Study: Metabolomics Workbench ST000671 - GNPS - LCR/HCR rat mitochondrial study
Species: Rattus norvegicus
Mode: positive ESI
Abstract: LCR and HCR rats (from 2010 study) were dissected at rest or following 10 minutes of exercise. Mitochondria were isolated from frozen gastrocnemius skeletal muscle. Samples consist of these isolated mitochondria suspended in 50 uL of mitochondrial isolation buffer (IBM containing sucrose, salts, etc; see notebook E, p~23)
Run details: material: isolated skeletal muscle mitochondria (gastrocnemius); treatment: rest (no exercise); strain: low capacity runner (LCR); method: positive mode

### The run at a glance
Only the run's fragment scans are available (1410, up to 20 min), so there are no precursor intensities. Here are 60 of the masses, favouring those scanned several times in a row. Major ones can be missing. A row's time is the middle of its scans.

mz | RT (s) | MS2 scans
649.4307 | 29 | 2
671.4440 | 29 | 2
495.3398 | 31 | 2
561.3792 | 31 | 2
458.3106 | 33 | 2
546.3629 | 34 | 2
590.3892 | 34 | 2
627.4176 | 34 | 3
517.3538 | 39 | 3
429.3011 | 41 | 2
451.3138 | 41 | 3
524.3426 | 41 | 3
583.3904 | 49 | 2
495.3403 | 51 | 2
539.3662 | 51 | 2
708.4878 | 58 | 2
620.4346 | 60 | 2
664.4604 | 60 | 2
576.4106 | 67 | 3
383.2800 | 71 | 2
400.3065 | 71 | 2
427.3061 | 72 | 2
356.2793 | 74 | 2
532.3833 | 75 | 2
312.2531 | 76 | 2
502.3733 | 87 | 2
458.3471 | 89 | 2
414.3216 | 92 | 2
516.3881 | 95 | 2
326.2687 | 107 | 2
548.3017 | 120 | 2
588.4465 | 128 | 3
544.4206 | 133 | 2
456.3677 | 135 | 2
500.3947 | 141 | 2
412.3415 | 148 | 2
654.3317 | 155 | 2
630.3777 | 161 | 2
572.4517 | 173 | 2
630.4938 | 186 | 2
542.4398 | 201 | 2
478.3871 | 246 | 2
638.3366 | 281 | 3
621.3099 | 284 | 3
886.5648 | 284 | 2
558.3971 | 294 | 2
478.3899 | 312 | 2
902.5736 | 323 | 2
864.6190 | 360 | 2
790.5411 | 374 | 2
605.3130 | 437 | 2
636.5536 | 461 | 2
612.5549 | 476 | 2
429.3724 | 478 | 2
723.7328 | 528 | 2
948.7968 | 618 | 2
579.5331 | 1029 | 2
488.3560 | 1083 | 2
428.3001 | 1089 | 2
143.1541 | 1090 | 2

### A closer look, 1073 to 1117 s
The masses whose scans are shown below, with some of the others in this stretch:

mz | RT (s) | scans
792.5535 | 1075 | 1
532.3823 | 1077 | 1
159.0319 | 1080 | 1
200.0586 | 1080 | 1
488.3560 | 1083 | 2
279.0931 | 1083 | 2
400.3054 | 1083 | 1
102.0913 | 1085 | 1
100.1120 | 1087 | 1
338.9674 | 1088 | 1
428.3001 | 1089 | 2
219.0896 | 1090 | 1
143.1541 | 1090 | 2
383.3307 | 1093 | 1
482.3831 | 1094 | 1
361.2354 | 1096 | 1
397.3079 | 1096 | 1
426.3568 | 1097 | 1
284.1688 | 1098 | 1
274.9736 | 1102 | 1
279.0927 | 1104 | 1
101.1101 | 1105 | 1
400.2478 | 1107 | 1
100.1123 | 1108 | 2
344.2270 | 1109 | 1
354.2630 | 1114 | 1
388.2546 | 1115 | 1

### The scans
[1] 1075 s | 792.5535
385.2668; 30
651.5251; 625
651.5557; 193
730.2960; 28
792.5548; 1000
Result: Best ion formula, uncertain: C45H79NO8P+. Estimated probability 0.82. Likely class: Glycerophospholipids.

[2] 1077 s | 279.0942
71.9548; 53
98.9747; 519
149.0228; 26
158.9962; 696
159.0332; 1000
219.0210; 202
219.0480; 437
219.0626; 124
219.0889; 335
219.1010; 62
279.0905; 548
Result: Reads as metal adduct ion. Estimated probability 0.62.

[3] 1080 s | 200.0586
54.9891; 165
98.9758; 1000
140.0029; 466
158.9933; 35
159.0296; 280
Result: Probably not a sample metabolite as such: calcium adduct ion, CaC7H14NO3+. Estimated probability 0.58.

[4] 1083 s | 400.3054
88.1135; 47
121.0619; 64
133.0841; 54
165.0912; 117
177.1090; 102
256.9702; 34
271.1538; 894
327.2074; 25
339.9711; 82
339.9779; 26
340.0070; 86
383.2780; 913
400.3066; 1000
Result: Tentatively Triton X-45(n=4), CC(C)(C)CC(C)(C)c1ccc(OCCOCCOCCOCCO)cc1 or a related isomer (C22H38O5, [M+NH4]+). Estimated probability 0.52.
Peaks: 165.0912: C10H13O2+ | 271.1538: C14H23O5+ | 383.2780: C22H39O5+ (NH3 lost) | 400.3066: C22H42NO5+ precursor
Ranked candidates for C22H38O5 [M+NH4]+: Triton X-45(n=4), CC(C)(C)CC(C)(C)c1ccc(OCCOCCOCCOCCO)cc1: 0.39 | CCCCCC(C)(C)c1ccc(OCCOCCOCCOCCO)cc1: 0.03 | something else: 0.58

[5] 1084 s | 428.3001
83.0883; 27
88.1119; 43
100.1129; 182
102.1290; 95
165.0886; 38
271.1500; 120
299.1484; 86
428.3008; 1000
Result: Fragments with one fitting formula: 100.1129 C6H14N+, 88.1119 C5H14N+.

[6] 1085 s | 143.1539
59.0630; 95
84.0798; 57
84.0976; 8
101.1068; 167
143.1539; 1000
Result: Ion C8H19N2+, likely [M+H]+ of C8H18N2; structure open. Estimated probability 0.87. Likely class: Organonitrogen compounds.
Peaks: 84.0798: C5H10N+ (C3H9N lost) | 101.1068: C5H13N2+ (C3H6 lost) | 143.1539: C8H19N2+ precursor
Ranked candidates for C8H18N2 [M+H]+: N,N'-di(propan-2-yl)ethene-1,2-diamine, CC(C)NC=CNC(C)C: 0.06 | N,N'-di(propan-2-yl)ethanimidamide, CC(=NC(C)C)NC(C)C: 0.06 | something else: 0.88

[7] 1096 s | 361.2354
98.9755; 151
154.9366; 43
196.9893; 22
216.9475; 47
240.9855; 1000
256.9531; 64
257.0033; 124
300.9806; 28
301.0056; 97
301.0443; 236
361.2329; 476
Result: Best ion formula, uncertain: C20H34NaO4+. This ion alone may not settle the call. Some main peaks are unassigned, so the spectrum may be mixed.

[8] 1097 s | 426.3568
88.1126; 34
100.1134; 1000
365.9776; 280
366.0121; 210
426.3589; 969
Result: Best ion formula, uncertain: C25H48NO4+. A better scan would help confirm this.

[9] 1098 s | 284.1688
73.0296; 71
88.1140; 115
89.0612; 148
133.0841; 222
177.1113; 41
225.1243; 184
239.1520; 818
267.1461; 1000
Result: Fragments with one fitting formula: 73.0296 C3H5O2+.

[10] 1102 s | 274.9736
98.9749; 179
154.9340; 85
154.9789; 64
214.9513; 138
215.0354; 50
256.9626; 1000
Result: Reads as inorganic or metal-containing ion. Estimated probability 0.80.

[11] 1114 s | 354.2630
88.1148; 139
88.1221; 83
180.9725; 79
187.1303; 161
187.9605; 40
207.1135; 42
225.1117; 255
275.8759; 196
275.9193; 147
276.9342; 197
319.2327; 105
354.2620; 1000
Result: Best ion formula, uncertain: C20H36NO4+.

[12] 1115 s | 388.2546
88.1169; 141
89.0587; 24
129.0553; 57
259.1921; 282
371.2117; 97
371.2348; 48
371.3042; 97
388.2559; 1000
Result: Fragments with one fitting formula: 129.0553 C6H9O3+, 89.0587 C4H9O2+.

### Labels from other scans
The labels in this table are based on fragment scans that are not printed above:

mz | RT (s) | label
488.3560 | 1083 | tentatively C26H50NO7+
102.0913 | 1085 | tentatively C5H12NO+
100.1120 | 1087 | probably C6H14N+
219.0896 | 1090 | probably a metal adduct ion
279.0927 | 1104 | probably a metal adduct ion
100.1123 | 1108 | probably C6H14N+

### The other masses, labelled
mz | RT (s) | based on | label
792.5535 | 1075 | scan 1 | tentatively C45H79NO8P+
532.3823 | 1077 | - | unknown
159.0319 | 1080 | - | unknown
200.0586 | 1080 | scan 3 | probably a calcium adduct ion
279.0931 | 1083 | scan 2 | probably a metal adduct ion
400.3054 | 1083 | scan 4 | tentatively Triton X-45(n=4) or an isomer, C22H38O5 [M+NH4]+, usually a lab contaminant
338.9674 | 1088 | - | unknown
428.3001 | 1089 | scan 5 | unknown
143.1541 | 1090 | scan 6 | probably C8H18N2 [M+H]+
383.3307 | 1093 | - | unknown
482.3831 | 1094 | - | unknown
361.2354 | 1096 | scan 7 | tentatively C20H34NaO4+ (the spectrum may be mixed)
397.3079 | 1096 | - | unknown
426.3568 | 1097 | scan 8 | tentatively C25H48NO4+
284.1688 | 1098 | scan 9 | unknown
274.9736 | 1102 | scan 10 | probably an inorganic or metal-containing ion
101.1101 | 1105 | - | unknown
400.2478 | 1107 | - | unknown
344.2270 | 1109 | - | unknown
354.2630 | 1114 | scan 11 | tentatively C20H36NO4+
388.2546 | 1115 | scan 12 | unknown